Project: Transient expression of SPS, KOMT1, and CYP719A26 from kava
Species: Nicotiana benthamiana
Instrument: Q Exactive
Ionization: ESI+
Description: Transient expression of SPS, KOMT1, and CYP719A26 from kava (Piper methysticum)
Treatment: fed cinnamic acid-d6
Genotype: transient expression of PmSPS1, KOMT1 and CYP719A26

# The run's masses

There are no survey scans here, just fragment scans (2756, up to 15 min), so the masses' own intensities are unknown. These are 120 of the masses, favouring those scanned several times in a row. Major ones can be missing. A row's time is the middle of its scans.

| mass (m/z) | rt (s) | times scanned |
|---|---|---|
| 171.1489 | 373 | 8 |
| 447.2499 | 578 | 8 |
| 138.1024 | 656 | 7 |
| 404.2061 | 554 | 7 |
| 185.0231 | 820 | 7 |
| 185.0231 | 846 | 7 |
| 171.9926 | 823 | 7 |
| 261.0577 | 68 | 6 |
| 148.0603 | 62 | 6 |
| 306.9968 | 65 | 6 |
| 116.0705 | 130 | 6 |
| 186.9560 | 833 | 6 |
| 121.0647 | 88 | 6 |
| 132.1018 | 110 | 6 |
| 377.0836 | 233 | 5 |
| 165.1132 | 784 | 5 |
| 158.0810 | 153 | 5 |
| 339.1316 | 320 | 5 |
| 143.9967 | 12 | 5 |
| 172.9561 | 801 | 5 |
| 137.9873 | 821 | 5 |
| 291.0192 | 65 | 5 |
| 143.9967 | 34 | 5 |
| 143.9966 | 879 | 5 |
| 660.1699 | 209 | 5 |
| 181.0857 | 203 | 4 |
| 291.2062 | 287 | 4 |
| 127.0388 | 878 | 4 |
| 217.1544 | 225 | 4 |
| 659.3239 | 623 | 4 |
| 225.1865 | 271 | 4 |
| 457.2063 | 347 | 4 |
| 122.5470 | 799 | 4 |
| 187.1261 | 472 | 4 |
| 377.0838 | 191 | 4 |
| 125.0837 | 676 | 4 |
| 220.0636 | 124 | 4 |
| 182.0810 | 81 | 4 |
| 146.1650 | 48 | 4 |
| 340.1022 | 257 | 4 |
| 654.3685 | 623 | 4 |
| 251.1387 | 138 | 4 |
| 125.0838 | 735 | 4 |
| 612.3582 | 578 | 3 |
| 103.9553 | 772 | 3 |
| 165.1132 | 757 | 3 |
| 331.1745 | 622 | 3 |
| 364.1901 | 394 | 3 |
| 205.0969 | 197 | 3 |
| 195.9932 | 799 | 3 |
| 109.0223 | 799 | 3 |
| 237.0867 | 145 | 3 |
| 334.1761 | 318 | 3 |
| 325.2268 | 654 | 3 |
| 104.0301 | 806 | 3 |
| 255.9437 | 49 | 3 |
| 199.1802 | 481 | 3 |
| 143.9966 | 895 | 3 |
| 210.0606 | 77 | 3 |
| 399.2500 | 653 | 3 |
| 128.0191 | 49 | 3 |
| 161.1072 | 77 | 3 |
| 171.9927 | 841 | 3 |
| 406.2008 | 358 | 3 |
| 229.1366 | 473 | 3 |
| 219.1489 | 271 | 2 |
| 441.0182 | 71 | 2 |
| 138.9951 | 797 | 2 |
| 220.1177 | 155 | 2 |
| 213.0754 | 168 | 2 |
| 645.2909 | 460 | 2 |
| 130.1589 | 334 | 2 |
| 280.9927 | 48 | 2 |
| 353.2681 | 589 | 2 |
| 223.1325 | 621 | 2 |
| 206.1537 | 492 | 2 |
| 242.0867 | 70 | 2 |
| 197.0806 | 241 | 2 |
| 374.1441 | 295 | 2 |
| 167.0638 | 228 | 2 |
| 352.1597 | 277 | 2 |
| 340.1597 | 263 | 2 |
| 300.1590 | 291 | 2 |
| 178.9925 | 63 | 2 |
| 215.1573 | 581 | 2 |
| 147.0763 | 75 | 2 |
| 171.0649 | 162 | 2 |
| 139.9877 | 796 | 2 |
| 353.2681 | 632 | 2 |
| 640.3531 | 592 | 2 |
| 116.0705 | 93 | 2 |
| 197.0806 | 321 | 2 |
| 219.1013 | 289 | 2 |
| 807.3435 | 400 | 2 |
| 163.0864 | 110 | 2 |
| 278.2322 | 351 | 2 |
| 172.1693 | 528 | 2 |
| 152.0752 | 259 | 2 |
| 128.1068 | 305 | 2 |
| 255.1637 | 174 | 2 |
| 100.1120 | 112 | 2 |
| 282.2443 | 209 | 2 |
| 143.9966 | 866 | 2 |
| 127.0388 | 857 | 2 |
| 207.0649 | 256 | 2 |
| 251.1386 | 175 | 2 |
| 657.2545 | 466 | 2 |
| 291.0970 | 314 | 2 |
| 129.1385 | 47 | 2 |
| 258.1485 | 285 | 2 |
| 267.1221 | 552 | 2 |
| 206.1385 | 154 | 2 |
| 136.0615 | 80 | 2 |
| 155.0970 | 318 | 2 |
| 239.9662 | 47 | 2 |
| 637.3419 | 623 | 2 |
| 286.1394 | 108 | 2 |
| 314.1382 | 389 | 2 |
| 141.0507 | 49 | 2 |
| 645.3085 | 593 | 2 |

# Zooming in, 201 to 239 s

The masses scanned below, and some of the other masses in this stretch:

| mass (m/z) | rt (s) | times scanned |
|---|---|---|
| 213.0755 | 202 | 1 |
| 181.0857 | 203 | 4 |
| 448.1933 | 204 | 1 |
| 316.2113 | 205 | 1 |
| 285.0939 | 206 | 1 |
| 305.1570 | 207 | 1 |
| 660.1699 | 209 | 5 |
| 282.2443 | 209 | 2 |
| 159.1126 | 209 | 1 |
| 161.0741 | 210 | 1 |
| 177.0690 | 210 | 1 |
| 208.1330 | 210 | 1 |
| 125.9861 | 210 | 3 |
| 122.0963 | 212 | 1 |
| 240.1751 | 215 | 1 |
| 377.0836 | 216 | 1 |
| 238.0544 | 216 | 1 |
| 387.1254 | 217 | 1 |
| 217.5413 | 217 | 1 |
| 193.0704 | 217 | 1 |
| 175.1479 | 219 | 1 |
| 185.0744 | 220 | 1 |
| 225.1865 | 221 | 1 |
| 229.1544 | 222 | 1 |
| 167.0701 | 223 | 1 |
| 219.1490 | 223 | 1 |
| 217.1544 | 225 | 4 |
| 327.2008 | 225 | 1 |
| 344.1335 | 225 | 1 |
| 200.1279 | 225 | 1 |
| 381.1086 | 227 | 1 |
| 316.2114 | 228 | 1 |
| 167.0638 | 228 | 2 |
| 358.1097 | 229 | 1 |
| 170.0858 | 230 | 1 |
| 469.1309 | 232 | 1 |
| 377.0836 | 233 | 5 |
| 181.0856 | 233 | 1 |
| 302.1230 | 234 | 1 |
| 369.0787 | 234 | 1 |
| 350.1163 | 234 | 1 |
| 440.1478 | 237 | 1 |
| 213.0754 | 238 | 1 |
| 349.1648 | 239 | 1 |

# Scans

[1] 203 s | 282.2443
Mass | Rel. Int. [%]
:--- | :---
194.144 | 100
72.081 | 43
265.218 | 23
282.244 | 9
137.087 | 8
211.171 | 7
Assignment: Losses from the precursor: NH3 to 265.218. Fragments with one fitting formula: 72.081 C4H10N+.

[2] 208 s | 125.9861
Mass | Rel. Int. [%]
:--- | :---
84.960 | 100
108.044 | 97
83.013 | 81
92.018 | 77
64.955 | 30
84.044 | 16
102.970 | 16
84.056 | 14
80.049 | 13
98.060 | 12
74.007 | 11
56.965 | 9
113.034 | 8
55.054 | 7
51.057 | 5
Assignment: Not annotated.

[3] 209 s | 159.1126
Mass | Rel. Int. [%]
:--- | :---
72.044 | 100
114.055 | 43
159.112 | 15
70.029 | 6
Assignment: Tentatively N,N-dimethylmorpholine-4-carboxamide, CN(C)C(=O)N1CCOCC1 (C7H14N2O2, [M+H]+). Confidence 0.63. Likely class: Oxazinanes.
Fragment ions: m/z 159.112 C7H15N2O2+ precursor; m/z 114.055 C5H8NO2+ (loss of C2H7N); m/z 72.044 C3H6NO+ (loss of C4H9NO); m/z 70.029 C3H4NO+ (loss of C4H11NO)
Chance of each structure for C7H14N2O2 [M+H]+: N,N-dimethylmorpholine-4-carboxamide, CN(C)C(=O)N1CCOCC1 63%; none of these 37%

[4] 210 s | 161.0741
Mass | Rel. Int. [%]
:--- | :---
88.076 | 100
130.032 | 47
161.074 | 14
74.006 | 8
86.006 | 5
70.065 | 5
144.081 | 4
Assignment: [M+H]+ of C6H12N2OS, probably N-methylmorpholine-4-carbothioamide, CNC(=S)N1CCOCC1. Confidence 0.72. Likely class: Oxazinanes.
Fragment ions: m/z 161.074 C6H13N2OS+ precursor; m/z 130.032 C5H8NOS+ (loss of CH5N); m/z 88.076 C4H10NO+ (loss of C2H3NS); m/z 86.006 C3H4NS+ (loss of C3H9NO); m/z 74.006 C2H4NS+ (loss of C4H9NO); m/z 70.065 C4H8N+ (loss of C2H5NOS)
Chance of each structure for C6H12N2OS [M+H]+: N-methylmorpholine-4-carbothioamide, CNC(=S)N1CCOCC1 72%; none of these 28%

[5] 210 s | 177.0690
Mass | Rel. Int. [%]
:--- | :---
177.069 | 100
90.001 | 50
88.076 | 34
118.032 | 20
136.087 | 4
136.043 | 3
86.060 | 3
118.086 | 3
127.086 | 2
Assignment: C6H13N2O2S+; most likely C6H12N2O2S as [M+H]+. No structure assigned. Confidence 0.70. Likely class: Oxazinanes.
Fragment ions: m/z 177.069 C6H13N2O2S+ precursor; m/z 136.043 C4H10NO2S+ (loss of C2H3N); m/z 127.086 C6H11N2O+ (loss of H2OS); m/z 118.086 C5H12NO2+ (loss of CHNS); m/z 118.032 C4H8NOS+ (loss of C2H5NO); m/z 90.001 C2H4NOS+ (loss of C4H9NO); m/z 88.076 C4H10NO+ (loss of C2H3NOS); m/z 86.060 C4H8NO+ (loss of C2H5NOS)

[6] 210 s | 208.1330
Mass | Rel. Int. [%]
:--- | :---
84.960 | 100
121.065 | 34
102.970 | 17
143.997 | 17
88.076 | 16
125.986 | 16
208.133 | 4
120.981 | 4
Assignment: Composition C12H18NO2+; not identified further. Some main peaks are unassigned, so the spectrum may be mixed.

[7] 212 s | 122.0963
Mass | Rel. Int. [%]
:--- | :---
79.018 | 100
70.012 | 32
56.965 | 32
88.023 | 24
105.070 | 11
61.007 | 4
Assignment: Tentative composition C8H12N+. The call may need more than this one scan. Some main peaks are unassigned, so the spectrum may be mixed.

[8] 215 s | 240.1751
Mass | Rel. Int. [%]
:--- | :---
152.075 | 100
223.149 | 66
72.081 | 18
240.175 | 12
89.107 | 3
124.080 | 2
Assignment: Losses from the precursor: NH3 to 223.149.

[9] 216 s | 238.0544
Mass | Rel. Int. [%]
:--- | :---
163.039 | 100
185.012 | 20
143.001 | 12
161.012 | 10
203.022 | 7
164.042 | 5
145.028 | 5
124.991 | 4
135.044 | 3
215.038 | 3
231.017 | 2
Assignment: Likely calcium adduct ion: CaC7H18O4S+. Confidence 0.61.

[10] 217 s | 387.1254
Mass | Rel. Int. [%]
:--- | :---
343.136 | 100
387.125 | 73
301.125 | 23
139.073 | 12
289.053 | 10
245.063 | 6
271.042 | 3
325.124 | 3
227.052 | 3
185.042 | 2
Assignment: C15H24NaO10+; most likely C15H24O10 as [M+Na]+. No structure assigned. Confidence 0.98.
Fragment ions: m/z 387.125 C15H24NaO10+ precursor; m/z 343.136 C14H24NaO8+ (loss of CO2); m/z 301.125 C12H22NaO7+ (loss of C3H2O3); m/z 289.053 C9H14NaO9+ (loss of C6H10O); m/z 245.063 C8H14NaO7+; m/z 139.073 C6H12NaO2+

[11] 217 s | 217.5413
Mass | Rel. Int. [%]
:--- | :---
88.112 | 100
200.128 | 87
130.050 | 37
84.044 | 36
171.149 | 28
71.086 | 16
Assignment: No annotation.

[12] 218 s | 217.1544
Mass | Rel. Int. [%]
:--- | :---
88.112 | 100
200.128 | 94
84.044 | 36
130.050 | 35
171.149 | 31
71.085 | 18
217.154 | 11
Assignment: C10H21N2O3+; most likely C10H20N2O3 as [M+H]+. No structure assigned. Confidence 1.00. Likely class: Carboxylic acids and derivatives.
Fragment ions: m/z 217.154 C10H21N2O3+ precursor; m/z 200.128 C10H18NO3+ (loss of NH3); m/z 171.149 C9H19N2O+ (loss of CH2O2); m/z 130.050 C5H8NO3+ (loss of C5H13N); m/z 88.112 C5H14N+; m/z 84.044 C4H6NO+; m/z 71.085 C5H11+
Chance of each structure for C10H20N2O3 [M+H]+: 2-amino-5-oxo-5-(pentylamino)pentanoic acid, CCCCCNC(=O)CCC(N)C(=O)O 17%; CC(C)CCNC(=O)CCC(N)C(=O)O (in silico) 8%; 2-amino-5-(2-methylbutylamino)-5-oxopentanoic acid, CCC(C)CNC(=O)CCC(N)C(=O)O (in silico) 5%; none of these 70%

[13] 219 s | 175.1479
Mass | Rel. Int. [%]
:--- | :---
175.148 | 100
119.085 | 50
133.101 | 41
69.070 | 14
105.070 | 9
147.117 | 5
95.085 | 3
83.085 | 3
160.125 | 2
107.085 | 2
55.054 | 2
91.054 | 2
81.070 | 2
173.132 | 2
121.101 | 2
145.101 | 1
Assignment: Composition C13H19+; not identified further. Confidence 1.00.
Fragment ions: m/z 175.148 C13H19+ precursor; m/z 147.117 C11H15+ (loss of C2H4); m/z 133.101 C10H13+ (loss of C3H6); m/z 119.085 C9H11+ (loss of C4H8); m/z 105.070 C8H9+ (loss of C5H10); m/z 95.085 C7H11+ (loss of C6H8); m/z 83.085 C6H11+ (loss of C7H8); m/z 69.070 C5H9+

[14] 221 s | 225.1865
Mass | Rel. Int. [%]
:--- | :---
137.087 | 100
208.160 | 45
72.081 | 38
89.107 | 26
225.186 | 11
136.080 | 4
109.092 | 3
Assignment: Losses from the precursor: NH3 to 208.160.

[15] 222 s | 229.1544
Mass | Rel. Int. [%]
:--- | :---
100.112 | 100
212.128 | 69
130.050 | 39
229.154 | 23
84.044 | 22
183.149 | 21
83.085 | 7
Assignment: C11H21N2O3+; most likely C11H20N2O3 as [M+H]+. No structure assigned. Confidence 0.99. Likely class: Carboxylic acids and derivatives.
Fragment ions: m/z 229.154 C11H21N2O3+ precursor; m/z 212.128 C11H18NO3+ (loss of NH3); m/z 183.149 C10H19N2O+ (loss of CH2O2); m/z 130.050 C5H8NO3+ (loss of C6H13N); m/z 100.112 C6H14N+; m/z 84.044 C4H6NO+; m/z 83.085 C6H11+
Chance of each structure for C11H20N2O3 [M+H]+: 2-amino-5-(cyclohexylamino)-5-oxopentanoic acid, NC(CCC(=O)NC1CCCCC1)C(=O)O 49%; none of these 51%

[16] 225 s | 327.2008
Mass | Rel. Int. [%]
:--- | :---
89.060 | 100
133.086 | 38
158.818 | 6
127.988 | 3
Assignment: [M+H]+ of C14H30O8: heptaethylene glycol, OCCOCCOCCOCCOCCOCCOCCO. Confidence 0.97. Likely class: Organooxygen compounds.
Fragment ions: m/z 133.086 C6H13O3+; m/z 89.060 C4H9O2+
Chance of each structure for C14H30O8 [M+H]+: heptaethylene glycol, OCCOCCOCCOCCOCCOCCOCCO 97%; none of these 3%

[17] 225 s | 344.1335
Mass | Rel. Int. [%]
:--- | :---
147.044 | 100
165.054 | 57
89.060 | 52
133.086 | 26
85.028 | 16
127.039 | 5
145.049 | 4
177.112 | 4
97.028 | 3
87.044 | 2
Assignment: C15H22NO8+; most likely C15H18O8 as [M+NH4]+. No structure assigned. Confidence 0.96. Likely class: Organooxygen compounds.
Fragment ions: m/z 165.054 C9H9O3+; m/z 147.044 C9H7O2+; m/z 145.049 C6H9O4+; m/z 133.086 C6H13O3+; m/z 127.039 C6H7O3+; m/z 89.060 C4H9O2+; m/z 85.028 C4H5O2+

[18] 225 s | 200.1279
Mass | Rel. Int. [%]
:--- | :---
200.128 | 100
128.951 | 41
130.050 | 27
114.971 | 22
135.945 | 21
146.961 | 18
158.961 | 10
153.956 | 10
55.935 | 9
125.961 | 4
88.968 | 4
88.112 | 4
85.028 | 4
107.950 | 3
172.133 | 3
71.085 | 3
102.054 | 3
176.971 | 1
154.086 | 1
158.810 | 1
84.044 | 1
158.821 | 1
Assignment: Comes out with scan 12, and together they fit one molecule, C10H20N2O3, as [M+H]+ there and [M+H-NH3]+ here. The ion is then C10H18NO3+.

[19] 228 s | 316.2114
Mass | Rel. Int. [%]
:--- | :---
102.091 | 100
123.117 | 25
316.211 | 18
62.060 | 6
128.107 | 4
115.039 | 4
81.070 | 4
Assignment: C16H30NO5+; most likely C16H29NO5 as [M+H]+. No structure assigned. Confidence 0.91. Likely class: Fatty Acyls.
Fragment ions: m/z 316.211 C16H30NO5+ precursor; m/z 123.117 C9H15+; m/z 102.091 C5H12NO+; m/z 62.060 C2H8NO+
Chance of each structure for C16H29NO5 [M+H]+: COC(=O)CCC(=O)OCCN1C(C)(C)CC(O)CC1(C)C 11%; CC1(C)CC(OC(=O)CCCC(=O)O)CC(C)(C)N1CCO (in silico) 3%; COC(=O)CCC(=O)OC1CC(C)(C)N(CCO)C(C)(C)C1 (in silico) 3%; none of these 83%

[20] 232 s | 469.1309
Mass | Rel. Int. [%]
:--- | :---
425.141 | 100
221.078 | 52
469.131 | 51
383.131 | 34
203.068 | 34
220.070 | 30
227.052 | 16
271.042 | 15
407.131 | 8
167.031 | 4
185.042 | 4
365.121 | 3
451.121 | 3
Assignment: C19H26NaO12+; most likely C19H26O12 as [M+Na]+. No structure assigned. Confidence 0.97.
Fragment ions: m/z 469.131 C19H26NaO12+ precursor; m/z 425.141 C18H26NaO10+ (loss of CO2); m/z 407.131 C18H24NaO9+ (loss of CH2O3); m/z 383.131 C16H24NaO9+ (loss of C3H2O3); m/z 271.042 C9H12NaO8+; m/z 227.052 C8H12NaO6+; m/z 221.078 C10H14NaO4+; m/z 220.070 C10H13NaO4+•; m/z 203.068 C10H12NaO3+; m/z 167.031 C6H8NaO4+

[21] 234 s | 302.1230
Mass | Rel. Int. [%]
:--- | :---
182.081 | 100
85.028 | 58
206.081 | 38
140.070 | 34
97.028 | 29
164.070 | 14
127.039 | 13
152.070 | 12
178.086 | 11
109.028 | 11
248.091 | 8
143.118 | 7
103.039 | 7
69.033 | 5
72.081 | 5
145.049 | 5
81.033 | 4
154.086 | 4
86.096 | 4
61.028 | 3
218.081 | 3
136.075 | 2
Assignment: Composition C13H20NO7+; not identified further. Confidence 0.99.
Fragment ions: m/z 248.091 C13H14NO4+ (loss of 3 H2O); m/z 206.081 C11H12NO3+; m/z 182.081 C9H12NO3+; m/z 178.086 C10H12NO2+; m/z 164.070 C9H10NO2+; m/z 152.070 C8H10NO2+; m/z 145.049 C6H9O4+; m/z 140.070 C7H10NO2+; m/z 127.039 C6H7O3+; m/z 109.028 C6H5O2+; m/z 103.039 C4H7O3+; m/z 97.028 C5H5O2+; m/z 85.028 C4H5O2+; m/z 81.033 C5H5O+; m/z 72.081 C4H10N+; m/z 69.033 C4H5O+

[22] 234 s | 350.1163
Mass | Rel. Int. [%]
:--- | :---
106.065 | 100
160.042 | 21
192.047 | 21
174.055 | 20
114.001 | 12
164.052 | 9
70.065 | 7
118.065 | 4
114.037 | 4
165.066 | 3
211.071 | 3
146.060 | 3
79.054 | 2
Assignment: Ampicillin, C16H19N3O4S, [M+H]+, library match (level 2). SMILES CC1(C)SC2C(N=C(O)C(N)c3ccccc3)C(=O)N2C1C(=O)O No standard was run, so an isomer is possible. Compound class: Organoheterocyclic compounds > Lactams.
Fragment ions: m/z 211.071 C9H11N2O4+; m/z 192.047 C10H10NOS+; m/z 174.055 C10H8NO2+; m/z 165.066 C8H9N2O2+; m/z 164.052 C9H10NS+; m/z 160.042 C6H10NO2S+; m/z 146.060 C9H8NO+; m/z 118.065 C8H8N+; m/z 114.037 C5H8NS+; m/z 114.001 C4H4NOS+; m/z 106.065 C7H8N+; m/z 79.054 C6H7+; m/z 70.065 C4H8N+

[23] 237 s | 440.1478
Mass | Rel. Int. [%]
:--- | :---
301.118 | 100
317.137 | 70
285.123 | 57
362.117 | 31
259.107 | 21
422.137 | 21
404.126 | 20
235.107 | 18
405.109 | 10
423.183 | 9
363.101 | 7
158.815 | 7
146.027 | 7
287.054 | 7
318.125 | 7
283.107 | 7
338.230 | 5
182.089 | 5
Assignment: C19H26N3O7S+; most likely C19H25N3O7S as [M+H]+. No structure assigned. Confidence 0.78.
Fragment ions: m/z 422.137 C19H24N3O6S+ (loss of H2O); m/z 404.126 C19H22N3O5S+ (loss of 2 H2O); m/z 363.101 C17H19N2O5S+ (loss of C2H7NO2); m/z 317.137 C16H19N3O4+•; m/z 301.118 C16H17N2O4+; m/z 287.054 C15H11O6+; m/z 285.123 C16H17N2O3+; m/z 283.107 C16H15N2O3+; m/z 259.107 C14H15N2O3+; m/z 235.107 C12H15N2O3+; m/z 146.027 C5H8NO2S+

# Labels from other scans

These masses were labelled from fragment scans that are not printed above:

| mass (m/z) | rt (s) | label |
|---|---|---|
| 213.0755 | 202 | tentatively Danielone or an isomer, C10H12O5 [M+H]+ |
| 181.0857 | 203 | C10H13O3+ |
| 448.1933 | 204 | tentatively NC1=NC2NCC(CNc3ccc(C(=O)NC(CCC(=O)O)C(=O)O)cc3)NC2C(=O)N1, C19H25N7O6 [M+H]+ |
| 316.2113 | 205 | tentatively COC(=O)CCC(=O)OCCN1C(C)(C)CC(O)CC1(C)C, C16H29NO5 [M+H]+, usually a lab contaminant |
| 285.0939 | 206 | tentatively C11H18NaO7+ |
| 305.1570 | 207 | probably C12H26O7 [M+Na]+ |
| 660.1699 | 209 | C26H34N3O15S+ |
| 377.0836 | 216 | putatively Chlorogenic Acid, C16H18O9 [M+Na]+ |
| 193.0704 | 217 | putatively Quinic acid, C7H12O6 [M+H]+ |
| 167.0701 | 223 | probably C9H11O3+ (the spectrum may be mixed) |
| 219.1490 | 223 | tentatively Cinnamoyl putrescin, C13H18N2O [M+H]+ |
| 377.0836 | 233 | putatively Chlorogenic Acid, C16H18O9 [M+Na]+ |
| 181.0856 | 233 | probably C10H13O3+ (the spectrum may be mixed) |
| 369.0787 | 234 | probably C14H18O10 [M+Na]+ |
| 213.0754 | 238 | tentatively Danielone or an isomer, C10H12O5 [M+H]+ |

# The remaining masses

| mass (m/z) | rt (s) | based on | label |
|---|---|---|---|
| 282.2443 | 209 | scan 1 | unassigned |
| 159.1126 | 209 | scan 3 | tentatively N,N-dimethylmorpholine-4-carboxamide, C7H14N2O2 [M+H]+ |
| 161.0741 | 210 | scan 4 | likely N-methylmorpholine-4-carbothioamide, C6H12N2OS [M+H]+ |
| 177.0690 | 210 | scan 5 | probably C6H12N2O2S [M+H]+ |
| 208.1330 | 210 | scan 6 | probably C12H18NO2+ (the spectrum may be mixed) |
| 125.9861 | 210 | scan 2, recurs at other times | unassigned (perhaps background, or a peak's tail) |
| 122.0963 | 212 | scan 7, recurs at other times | tentatively C8H12N+ (the spectrum may be mixed) (perhaps background, or a peak's tail) |
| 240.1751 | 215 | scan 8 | unassigned |
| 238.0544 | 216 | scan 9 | probably a calcium adduct ion |
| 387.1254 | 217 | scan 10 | probably C15H24O10 [M+Na]+ |
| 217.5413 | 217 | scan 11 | unassigned |
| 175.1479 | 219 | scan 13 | C13H19+ |
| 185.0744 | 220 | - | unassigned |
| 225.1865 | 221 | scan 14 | unassigned |
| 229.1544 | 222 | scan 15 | probably C11H20N2O3 [M+H]+ |
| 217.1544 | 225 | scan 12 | probably C10H20N2O3 [M+H]+ |
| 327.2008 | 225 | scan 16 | heptaethylene glycol, C14H30O8 [M+H]+, usually a lab contaminant |
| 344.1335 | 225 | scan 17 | probably C15H18O8 [M+NH4]+ |
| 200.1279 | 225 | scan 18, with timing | probably [M+H-NH3]+ of the molecule that gives 217.1544 (C10H20N2O3) |
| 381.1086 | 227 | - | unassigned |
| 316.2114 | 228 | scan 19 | probably C16H29NO5 [M+H]+ |
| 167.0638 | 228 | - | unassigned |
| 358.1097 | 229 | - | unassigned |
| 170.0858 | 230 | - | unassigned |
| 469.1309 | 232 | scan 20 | probably C19H26O12 [M+Na]+ |
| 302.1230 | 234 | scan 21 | C13H20NO7+ |
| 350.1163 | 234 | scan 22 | putatively Ampicillin, C16H19N3O4S [M+H]+ |
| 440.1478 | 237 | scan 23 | probably C19H25N3O7S [M+H]+ |
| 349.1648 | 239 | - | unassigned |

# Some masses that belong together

- At 225 s, 2 masses probably come from one molecule, C10H20N2O3: 217.1544 [M+H]+ and 200.1279 [M+H-NH3]+.